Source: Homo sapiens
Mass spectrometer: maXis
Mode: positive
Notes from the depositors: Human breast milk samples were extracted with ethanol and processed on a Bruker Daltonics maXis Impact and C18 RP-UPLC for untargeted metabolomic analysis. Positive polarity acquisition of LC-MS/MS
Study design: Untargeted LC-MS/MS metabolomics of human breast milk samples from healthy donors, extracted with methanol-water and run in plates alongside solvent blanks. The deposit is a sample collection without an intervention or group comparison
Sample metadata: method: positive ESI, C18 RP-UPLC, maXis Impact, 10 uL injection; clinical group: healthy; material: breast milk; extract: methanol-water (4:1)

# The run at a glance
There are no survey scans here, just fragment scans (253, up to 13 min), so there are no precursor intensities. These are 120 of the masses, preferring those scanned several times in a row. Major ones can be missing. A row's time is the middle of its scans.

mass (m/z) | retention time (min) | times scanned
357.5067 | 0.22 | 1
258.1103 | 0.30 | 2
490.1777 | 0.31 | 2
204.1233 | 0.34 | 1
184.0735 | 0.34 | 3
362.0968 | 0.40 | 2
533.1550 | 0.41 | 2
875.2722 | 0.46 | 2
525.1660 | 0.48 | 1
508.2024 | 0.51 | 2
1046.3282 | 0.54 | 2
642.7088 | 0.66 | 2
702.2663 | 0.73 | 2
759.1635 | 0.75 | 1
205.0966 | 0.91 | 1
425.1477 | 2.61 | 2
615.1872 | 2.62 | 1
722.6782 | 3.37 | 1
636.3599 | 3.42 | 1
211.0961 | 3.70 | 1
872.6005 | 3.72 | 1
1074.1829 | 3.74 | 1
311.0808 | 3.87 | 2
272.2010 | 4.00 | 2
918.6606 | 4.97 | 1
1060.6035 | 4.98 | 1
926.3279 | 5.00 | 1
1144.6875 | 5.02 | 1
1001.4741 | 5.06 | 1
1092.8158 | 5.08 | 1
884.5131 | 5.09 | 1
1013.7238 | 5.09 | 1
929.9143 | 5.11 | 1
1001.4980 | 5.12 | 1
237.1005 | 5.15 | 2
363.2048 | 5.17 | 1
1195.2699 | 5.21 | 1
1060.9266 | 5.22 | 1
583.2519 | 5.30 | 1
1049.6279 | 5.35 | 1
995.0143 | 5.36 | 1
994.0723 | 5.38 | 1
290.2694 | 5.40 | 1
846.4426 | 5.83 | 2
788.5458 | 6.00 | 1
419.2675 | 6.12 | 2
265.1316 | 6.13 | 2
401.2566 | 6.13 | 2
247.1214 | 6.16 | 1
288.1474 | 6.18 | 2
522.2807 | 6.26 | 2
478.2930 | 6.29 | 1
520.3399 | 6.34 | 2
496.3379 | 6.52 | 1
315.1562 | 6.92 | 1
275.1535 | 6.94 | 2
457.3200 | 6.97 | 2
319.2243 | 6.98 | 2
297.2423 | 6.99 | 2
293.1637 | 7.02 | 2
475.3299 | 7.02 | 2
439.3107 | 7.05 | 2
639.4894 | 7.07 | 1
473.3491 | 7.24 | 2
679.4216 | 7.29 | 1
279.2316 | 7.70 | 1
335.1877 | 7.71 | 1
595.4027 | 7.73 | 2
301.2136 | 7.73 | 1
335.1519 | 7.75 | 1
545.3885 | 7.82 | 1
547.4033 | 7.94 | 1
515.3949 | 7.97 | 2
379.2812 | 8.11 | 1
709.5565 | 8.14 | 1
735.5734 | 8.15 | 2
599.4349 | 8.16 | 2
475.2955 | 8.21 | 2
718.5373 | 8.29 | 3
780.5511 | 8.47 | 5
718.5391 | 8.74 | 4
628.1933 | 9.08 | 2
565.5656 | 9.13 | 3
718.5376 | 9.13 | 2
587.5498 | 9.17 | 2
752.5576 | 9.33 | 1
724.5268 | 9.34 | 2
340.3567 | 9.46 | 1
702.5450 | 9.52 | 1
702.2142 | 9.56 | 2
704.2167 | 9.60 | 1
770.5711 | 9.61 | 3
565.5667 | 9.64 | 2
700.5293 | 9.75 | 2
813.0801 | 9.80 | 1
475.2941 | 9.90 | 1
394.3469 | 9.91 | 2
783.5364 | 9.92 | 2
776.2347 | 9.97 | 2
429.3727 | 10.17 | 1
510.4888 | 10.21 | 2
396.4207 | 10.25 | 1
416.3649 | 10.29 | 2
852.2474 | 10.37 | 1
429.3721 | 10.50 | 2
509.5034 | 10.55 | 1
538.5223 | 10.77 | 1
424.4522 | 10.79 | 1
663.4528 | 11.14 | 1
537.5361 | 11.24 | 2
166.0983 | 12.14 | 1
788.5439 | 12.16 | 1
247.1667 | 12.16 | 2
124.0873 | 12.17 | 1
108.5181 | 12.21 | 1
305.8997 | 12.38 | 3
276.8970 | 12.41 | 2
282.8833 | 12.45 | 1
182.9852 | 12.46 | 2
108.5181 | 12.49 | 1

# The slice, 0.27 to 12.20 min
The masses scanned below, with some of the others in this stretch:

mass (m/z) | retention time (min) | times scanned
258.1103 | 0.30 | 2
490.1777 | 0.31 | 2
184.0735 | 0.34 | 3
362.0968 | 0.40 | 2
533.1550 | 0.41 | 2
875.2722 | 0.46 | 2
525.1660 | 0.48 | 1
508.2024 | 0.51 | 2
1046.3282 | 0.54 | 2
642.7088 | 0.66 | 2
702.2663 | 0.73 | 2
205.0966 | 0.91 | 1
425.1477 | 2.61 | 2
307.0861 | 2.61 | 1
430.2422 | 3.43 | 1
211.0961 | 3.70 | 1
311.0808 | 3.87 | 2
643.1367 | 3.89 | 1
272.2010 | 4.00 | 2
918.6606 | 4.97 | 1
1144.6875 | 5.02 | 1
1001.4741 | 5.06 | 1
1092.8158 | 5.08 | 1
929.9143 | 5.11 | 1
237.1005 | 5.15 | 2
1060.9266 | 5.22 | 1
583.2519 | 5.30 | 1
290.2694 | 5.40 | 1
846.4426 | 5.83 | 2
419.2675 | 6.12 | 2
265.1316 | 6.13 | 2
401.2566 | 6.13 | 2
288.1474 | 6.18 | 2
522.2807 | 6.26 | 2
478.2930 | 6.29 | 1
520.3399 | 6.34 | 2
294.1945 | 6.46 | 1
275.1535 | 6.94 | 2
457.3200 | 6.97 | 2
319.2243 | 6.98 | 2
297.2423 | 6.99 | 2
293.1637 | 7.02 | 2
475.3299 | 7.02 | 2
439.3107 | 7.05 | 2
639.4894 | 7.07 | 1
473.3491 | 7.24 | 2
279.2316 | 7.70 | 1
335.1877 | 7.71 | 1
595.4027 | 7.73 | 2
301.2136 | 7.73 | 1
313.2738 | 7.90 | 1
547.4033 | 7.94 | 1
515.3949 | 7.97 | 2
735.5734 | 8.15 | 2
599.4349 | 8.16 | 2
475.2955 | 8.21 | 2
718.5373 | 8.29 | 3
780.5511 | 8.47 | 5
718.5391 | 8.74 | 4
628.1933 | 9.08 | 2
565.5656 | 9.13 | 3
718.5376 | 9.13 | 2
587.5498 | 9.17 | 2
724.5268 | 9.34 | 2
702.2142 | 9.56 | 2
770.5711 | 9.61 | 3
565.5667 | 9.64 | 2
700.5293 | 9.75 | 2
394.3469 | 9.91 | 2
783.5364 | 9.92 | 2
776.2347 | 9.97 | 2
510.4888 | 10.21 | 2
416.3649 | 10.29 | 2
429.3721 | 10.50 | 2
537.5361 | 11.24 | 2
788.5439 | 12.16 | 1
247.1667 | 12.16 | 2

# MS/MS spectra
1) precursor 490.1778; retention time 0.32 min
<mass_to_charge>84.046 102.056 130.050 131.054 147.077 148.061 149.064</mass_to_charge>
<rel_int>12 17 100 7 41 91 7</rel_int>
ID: Likely magnesium adduct ion: MgC17H30N4O11+.

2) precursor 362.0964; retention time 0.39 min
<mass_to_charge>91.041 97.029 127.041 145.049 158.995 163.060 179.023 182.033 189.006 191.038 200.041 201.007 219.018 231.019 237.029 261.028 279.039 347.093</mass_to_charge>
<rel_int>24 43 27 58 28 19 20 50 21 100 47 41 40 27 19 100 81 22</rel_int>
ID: Neutral losses: C6H12O6 to 182.033. By mass alone: 97.029 C5H5O2+. No formula scored well. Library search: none.

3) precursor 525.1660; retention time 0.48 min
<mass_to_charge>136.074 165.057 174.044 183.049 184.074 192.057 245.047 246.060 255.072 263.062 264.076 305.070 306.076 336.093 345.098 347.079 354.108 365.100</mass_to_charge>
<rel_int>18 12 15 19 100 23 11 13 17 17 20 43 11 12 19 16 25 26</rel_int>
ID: No formula scored well. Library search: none.

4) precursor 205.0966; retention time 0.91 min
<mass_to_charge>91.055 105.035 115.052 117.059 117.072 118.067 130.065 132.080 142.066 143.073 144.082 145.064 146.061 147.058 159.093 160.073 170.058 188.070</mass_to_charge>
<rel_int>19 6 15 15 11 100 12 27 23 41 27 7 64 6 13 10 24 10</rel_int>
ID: Composition C11H13N2O2+; not identified further. A better scan would help confirm this.

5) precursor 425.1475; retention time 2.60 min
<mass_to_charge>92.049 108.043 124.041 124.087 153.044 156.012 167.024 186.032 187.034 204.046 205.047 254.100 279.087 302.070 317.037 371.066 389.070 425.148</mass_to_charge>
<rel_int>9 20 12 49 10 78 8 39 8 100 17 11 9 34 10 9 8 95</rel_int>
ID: Ion formula probably C18H25N4O6S+.
Structure candidates for C18H24N4O6S [M+H]+, most likely first: Cc1cc(C)nc(NS(=O)(=O)c2ccc(NC3OC(C)C(O)C(O)C3O)cc2)n1 (in silico): 15% | not listed: 85%
Annotated peaks: 425.148: precursor | 302.070: C12H16NO6S+ | 254.100: C16H16NS+ | 156.012: C6H6NO2S+ | 124.087: C6H10N3+ | 108.043: C4H4N4+• | 92.049: C6H6N+

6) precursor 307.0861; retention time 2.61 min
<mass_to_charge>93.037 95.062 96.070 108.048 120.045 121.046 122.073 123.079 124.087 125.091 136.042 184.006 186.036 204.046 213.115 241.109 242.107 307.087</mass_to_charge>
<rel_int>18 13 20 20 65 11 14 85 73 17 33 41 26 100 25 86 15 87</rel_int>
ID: [M+H]+ of C13H14N4O3S; best candidate, uncertain: Cc1cc(C)nc(NS(=O)(=O)c2ccc(NC=O)cc2)n1. Likely class: Benzene and substituted derivatives.
Structure candidates for C13H14N4O3S [M+H]+, most likely first: Cc1cc(C)nc(NS(=O)(=O)c2ccc(NC=O)cc2)n1: 70% | not listed: 30%
Annotated peaks: 307.087: precursor | 241.109: C13H13N4O+ (loss of H2O2S) | 204.046: C9H8N4S+• | 186.036: C8H10O3S+• | 184.006: C7H6NO3S+ | 136.042: C4H10NO2S+ | 124.087: C6H10N3+ | 123.079: C6H9N3+• | 122.073: C8H10O+• | 120.045: C7H6NO+ | 108.048: C3H10NOS+ | 93.037: C3H9OS+

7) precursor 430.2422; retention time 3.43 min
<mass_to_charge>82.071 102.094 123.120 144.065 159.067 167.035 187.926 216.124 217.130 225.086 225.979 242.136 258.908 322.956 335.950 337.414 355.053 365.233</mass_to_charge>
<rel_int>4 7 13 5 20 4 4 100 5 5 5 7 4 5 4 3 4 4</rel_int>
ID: Ion formula probably C21H36NO8+. A better scan would help confirm this.
Annotated peaks: 216.124: C10H18NO4+ | 159.067: C10H9NO+• | 144.065: C6H10NO3+

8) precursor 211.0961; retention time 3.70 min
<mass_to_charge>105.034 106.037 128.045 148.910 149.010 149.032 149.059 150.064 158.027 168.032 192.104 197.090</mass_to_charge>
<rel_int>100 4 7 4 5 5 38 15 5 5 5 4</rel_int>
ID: [M+H]+ of C11H14O4; best candidate, uncertain: 2-(2-Hydroxyethoxy)ethyl benzoate, O=C(OCCOCCO)c1ccccc1. Likely class: Benzene and substituted derivatives. A better scan would help confirm this.
Structure candidates for C11H14O4 [M+H]+, most likely first: 2-(2-Hydroxyethoxy)ethyl benzoate, O=C(OCCOCCO)c1ccccc1: 66% | not listed: 34%
Annotated peaks: 149.059: C9H9O2+ (loss of C2H6O2) | 105.034: C7H5O+

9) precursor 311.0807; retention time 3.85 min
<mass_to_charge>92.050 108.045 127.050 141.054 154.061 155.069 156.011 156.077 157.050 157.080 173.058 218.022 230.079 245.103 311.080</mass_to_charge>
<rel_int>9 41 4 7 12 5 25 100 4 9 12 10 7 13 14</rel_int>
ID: [M+H]+ of C12H14N4O4S, probably Sulfadimethoxine, COc1cc(NS(=O)(=O)c2ccc(N)cc2)nc(OC)n1. Likely class: Benzene and substituted derivatives.
Structure candidates for C12H14N4O4S [M+H]+, most likely first: Sulfadimethoxine, COc1cc(NS(=O)(=O)c2ccc(N)cc2)nc(OC)n1: 79% | sulphamoprine, COc1cc(OC)nc(NS(=O)(=O)c2ccc(N)cc2)n1: 9% | Sulfadoxine, COc1ncnc(NS(=O)(=O)c2ccc(N)cc2)c1OC: 5% | not listed: 7%
Annotated peaks: 311.080: precursor | 245.103: C12H13N4O2+ (loss of H2O2S) | 173.058: C9H7N3O+• | 156.077: C6H10N3O2+ | 156.011: C6H6NO2S+ | 154.061: C6H8N3O2+ | 141.054: C7H9O3+ | 108.045: C6H6NO+ | 92.050: C6H6N+

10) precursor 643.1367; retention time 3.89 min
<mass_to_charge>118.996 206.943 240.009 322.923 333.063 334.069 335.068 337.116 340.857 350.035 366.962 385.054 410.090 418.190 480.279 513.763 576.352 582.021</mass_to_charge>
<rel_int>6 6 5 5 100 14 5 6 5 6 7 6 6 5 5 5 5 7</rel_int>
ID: Appears at about the same time as scan 9, and the two masses fit one molecule, C12H14N4O4S, as [M+H]+ there and [2M+Na]+ here. The ion is then C24H28N8NaO8S2+.

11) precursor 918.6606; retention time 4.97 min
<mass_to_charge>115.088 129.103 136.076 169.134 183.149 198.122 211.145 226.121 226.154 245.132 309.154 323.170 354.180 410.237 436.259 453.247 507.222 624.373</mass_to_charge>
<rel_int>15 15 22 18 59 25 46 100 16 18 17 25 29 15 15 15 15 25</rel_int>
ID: By mass alone: 169.134 C9H17N2O+, 129.103 C6H13N2O+. No formula scored well. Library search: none.

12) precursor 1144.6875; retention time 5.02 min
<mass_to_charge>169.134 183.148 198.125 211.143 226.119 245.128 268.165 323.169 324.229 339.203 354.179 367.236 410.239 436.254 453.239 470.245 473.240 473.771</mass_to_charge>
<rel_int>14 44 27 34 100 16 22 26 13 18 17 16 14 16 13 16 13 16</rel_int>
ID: By mass alone: 169.134 C9H17N2O+. No formula scored well. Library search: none.

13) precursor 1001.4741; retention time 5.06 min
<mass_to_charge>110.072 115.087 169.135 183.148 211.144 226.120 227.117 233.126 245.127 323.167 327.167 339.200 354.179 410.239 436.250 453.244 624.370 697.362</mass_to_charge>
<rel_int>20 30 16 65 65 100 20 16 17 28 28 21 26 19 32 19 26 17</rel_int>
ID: By mass alone: 169.135 C9H17N2O+, 115.087 C5H11N2O+. No formula scored well. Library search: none.

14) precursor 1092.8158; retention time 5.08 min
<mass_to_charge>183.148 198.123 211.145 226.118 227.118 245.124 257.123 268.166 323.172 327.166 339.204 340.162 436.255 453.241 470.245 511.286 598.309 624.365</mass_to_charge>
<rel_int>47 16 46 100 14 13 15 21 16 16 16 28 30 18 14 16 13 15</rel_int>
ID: No formula scored well. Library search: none.

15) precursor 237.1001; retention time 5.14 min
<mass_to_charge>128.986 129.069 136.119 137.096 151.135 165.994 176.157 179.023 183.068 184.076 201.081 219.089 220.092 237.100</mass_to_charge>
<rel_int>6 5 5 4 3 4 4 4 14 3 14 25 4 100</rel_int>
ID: Neutral losses: H2O to 219.089, 3 H2O to 183.068. No formula scored well. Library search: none.

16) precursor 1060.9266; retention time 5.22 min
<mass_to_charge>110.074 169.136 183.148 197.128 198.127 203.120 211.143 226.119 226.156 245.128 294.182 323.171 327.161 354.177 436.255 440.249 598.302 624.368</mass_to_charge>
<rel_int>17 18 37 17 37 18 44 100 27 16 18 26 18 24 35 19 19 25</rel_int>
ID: Ion formula probably C69H122NO6+. Much of the strong signal is not assigned to this ion.

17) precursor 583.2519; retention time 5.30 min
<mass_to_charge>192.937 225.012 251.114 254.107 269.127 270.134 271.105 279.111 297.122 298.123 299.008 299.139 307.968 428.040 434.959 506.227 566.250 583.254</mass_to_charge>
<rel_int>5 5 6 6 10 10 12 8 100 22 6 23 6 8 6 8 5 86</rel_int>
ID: Likely formula C33H34N4O6 ([M+H]+, ion C33H35N4O6+). A better scan would help confirm this.
Structure candidates for C33H34N4O6 [M+H]+, most likely first: C=CC1=C(C)C(=O)NC1=Cc1[nH]c(Cc2[nH]c3c(c2CCC(=O)O)C(C)C2=C(C=C)C(=O)NC2=C3)c(CCC(=O)O)c1C: 13% | COc1cn2c(c(Cc3c4n(cc(OC)c3=O)-c3c(ccnc3CC(C)C)C4O)c1=O)C(=O)c1ccnc(CC(C)C)c1-2 (in silico): 7% | COc1cc2c(cc1OCCCOc1cc3c(cc1OC)C(=O)N1C=C(C4CC4)CC1C=N3)N=CC1CC(C)=CN1C2=O: 3% | not listed: 77%
Annotated peaks: 583.254: precursor | 299.139: C17H19N2O3+ | 297.122: C14H19NO6+• | 270.134: C13H20NO5+ | 269.127: C13H19NO5+• | 251.114: C11H15N4O3+

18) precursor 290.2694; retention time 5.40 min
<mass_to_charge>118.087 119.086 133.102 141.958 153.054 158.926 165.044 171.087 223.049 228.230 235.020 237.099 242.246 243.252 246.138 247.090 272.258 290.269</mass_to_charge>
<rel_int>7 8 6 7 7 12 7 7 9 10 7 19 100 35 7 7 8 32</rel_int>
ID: Ion formula probably C16H36NO3+. A better scan would help confirm this.

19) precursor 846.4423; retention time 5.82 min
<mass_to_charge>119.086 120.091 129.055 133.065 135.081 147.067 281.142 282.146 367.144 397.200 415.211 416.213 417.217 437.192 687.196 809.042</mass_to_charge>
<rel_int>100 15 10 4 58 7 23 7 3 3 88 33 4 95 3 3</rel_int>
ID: Ion formula probably C48H64NO12+. Another ion of the same compound would help confirm this.
Annotated peaks: 437.192: C33H25O+ | 415.211: C24H31O6+ | 281.142: C18H19NO2+• | 135.081: C9H11O+ | 133.065: C9H9O+ | 129.055: C6H9O3+ | 119.086: C9H11+

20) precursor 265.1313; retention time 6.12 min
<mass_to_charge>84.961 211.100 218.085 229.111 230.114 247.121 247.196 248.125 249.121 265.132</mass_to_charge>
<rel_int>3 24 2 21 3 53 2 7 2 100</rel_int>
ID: Neutral losses: H2O to 247.121, 2 H2O to 229.111, 3 H2O to 211.100. Candidate ion formulas, none certain: C10H22N2O4P+, score 0.83. Top candidate: [M+H]+ of C10H21N2O4P. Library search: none.

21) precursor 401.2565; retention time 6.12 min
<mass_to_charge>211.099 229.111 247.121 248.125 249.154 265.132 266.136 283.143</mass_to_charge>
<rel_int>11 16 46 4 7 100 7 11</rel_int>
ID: Candidate ion formulas, none certain: C20H38N2O4P+, score 0.08. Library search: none.

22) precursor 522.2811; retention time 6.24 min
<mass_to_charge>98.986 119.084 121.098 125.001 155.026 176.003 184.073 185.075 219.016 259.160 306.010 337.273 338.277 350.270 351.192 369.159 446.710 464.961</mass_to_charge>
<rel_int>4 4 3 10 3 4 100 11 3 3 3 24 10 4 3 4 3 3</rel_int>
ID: Ion formula probably C24H45NO9P+. A better scan would help confirm this.
Annotated peaks: 350.270: C21H36NO3+ | 337.273: C21H37O3+ | 184.073: C5H15NO4P+ | 125.001: C2H6O4P+

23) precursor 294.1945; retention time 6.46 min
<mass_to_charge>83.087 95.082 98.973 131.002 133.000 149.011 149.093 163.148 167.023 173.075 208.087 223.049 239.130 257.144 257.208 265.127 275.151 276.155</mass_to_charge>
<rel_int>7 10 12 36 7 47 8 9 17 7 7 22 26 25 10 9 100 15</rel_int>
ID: By mass alone: 163.148 C12H19+. No formula scored well. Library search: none.

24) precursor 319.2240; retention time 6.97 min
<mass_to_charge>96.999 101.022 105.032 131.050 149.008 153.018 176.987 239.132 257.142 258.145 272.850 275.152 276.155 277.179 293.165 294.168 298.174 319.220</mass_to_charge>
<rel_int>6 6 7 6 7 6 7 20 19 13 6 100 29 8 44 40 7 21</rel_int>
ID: Composition C18H32NaO3+; not identified further. Another ion of the same compound would help confirm this. Much of the strong signal is not assigned to this ion.

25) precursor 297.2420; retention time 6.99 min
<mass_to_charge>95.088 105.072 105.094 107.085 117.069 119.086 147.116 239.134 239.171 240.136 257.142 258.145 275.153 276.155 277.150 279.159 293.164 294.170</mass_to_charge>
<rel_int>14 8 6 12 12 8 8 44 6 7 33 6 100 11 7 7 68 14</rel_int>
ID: Composition C18H33O3+; not identified further. A better scan would help confirm this. Much of the strong signal is not assigned to this ion.

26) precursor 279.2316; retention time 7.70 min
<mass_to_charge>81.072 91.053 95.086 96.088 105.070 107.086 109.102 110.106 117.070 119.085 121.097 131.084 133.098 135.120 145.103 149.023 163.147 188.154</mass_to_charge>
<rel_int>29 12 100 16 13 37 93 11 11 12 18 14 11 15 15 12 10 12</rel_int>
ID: Composition C18H31O2+; not identified further. A better scan would help confirm this.
Annotated peaks: 119.085: C9H11+ | 117.070: C9H9+ | 109.102: C8H13+ | 107.086: C8H11+ | 105.070: C8H9+ | 95.086: C7H11+

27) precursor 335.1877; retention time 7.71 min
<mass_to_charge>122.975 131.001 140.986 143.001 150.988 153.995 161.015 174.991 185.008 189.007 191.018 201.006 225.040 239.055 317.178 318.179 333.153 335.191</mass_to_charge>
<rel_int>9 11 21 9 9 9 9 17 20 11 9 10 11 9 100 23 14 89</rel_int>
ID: Neutral losses: H2O to 317.178. Candidate ion formulas, none certain: C18H28N2O2P+, score 0.13. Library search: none.

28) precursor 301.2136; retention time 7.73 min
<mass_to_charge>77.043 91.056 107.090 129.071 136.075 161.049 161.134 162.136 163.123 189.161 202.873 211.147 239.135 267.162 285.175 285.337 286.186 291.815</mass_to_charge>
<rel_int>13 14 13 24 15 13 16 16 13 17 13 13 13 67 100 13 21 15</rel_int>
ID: Ion formula probably C18H30NaO2+. A better scan would help confirm this. Much of the strong signal is not assigned to this ion.

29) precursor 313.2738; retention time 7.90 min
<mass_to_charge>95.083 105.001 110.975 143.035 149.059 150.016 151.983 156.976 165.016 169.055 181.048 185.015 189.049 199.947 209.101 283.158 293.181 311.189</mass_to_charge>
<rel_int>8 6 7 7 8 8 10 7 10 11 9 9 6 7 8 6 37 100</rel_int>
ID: Composition C19H37O3+; not identified further. Another ion of the same compound would help confirm this. Much of the strong signal is not assigned to this ion.

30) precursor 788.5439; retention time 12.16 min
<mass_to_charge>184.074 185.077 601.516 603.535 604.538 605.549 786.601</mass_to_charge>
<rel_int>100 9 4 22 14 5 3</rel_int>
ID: Likely formula C42H78NO10P ([M+H]+, ion C42H79NO10P+). Likely class: Glycerophospholipids.
Annotated peaks: 605.549: C39H73O4+ | 603.535: C39H71O4+ | 184.074: C5H15NO4P+

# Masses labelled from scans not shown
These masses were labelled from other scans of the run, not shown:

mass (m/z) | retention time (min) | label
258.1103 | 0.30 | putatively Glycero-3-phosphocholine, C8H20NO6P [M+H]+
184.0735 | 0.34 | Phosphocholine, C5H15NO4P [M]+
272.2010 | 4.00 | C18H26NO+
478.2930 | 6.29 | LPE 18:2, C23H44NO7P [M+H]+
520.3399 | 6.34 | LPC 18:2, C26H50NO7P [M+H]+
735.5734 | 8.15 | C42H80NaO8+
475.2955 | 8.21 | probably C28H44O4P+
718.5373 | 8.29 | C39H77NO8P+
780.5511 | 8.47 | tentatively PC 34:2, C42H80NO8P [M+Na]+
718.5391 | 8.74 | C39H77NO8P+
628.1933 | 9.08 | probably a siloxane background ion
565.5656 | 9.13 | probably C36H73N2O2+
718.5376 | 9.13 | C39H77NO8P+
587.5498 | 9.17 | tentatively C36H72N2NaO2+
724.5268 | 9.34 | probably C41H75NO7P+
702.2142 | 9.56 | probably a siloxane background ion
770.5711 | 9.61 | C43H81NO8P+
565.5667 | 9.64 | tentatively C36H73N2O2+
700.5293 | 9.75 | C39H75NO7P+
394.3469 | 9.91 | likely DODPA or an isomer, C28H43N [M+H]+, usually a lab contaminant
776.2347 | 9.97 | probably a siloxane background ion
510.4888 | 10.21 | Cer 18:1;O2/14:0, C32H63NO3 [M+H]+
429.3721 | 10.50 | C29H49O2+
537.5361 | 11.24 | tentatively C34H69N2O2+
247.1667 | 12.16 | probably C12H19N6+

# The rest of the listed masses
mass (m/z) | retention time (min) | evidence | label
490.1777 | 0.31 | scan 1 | probably a magnesium adduct ion
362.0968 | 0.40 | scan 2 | unknown
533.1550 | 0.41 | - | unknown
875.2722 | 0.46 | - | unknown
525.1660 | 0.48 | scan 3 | unknown
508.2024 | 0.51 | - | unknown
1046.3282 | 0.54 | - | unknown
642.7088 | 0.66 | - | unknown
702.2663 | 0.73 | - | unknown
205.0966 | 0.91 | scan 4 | probably C11H13N2O2+
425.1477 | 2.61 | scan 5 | tentatively C18H25N4O6S+
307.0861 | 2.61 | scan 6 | tentatively Cc1cc(C)nc(NS(=O)(=O)c2ccc(NC=O)cc2)n1, C13H14N4O3S [M+H]+
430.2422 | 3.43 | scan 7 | tentatively C21H36NO8+
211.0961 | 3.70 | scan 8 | tentatively 2-(2-Hydroxyethoxy)ethyl benzoate, C11H14O4 [M+H]+, usually a lab contaminant
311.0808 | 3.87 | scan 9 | likely Sulfadimethoxine, C12H14N4O4S [M+H]+, often an added standard
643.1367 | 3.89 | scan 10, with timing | probably [2M+Na]+ of the molecule that gives 311.0808 (likely Sulfadimethoxine), often an added standard
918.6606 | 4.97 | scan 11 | unknown
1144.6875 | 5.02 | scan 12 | unknown
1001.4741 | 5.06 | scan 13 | unknown
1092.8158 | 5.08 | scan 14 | unknown
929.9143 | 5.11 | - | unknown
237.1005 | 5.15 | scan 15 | unknown
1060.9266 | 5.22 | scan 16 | tentatively C69H122NO6+ (the spectrum may be mixed)
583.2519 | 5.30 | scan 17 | probably C33H34N4O6 [M+H]+
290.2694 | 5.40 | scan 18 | tentatively C16H36NO3+
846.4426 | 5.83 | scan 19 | tentatively C48H64NO12+
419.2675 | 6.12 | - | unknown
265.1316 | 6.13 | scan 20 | unknown
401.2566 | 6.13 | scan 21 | unknown
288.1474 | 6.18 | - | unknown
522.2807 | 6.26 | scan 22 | tentatively C24H45NO9P+
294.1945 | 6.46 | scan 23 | unknown
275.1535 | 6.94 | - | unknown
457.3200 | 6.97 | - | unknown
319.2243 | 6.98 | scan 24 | probably C18H32NaO3+ (the spectrum may be mixed)
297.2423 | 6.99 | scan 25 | probably C18H33O3+ (the spectrum may be mixed)
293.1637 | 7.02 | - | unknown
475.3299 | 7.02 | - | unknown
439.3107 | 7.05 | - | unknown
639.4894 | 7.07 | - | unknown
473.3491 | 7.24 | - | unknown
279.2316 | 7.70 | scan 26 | probably C18H31O2+
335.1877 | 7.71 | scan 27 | unknown
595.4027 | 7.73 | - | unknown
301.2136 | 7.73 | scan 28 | tentatively C18H30NaO2+ (the spectrum may be mixed)
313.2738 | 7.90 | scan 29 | probably C19H37O3+ (the spectrum may be mixed)
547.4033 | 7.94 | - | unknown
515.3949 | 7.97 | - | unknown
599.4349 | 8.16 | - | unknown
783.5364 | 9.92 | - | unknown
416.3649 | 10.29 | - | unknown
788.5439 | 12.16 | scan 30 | probably C42H78NO10P [M+H]+

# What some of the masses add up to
- At 3.87 min, 2 masses probably come from one molecule, likely Sulfadimethoxine (C12H14N4O4S), often an added standard: 311.0808 [M+H]+ and 643.1367 [2M+Na]+.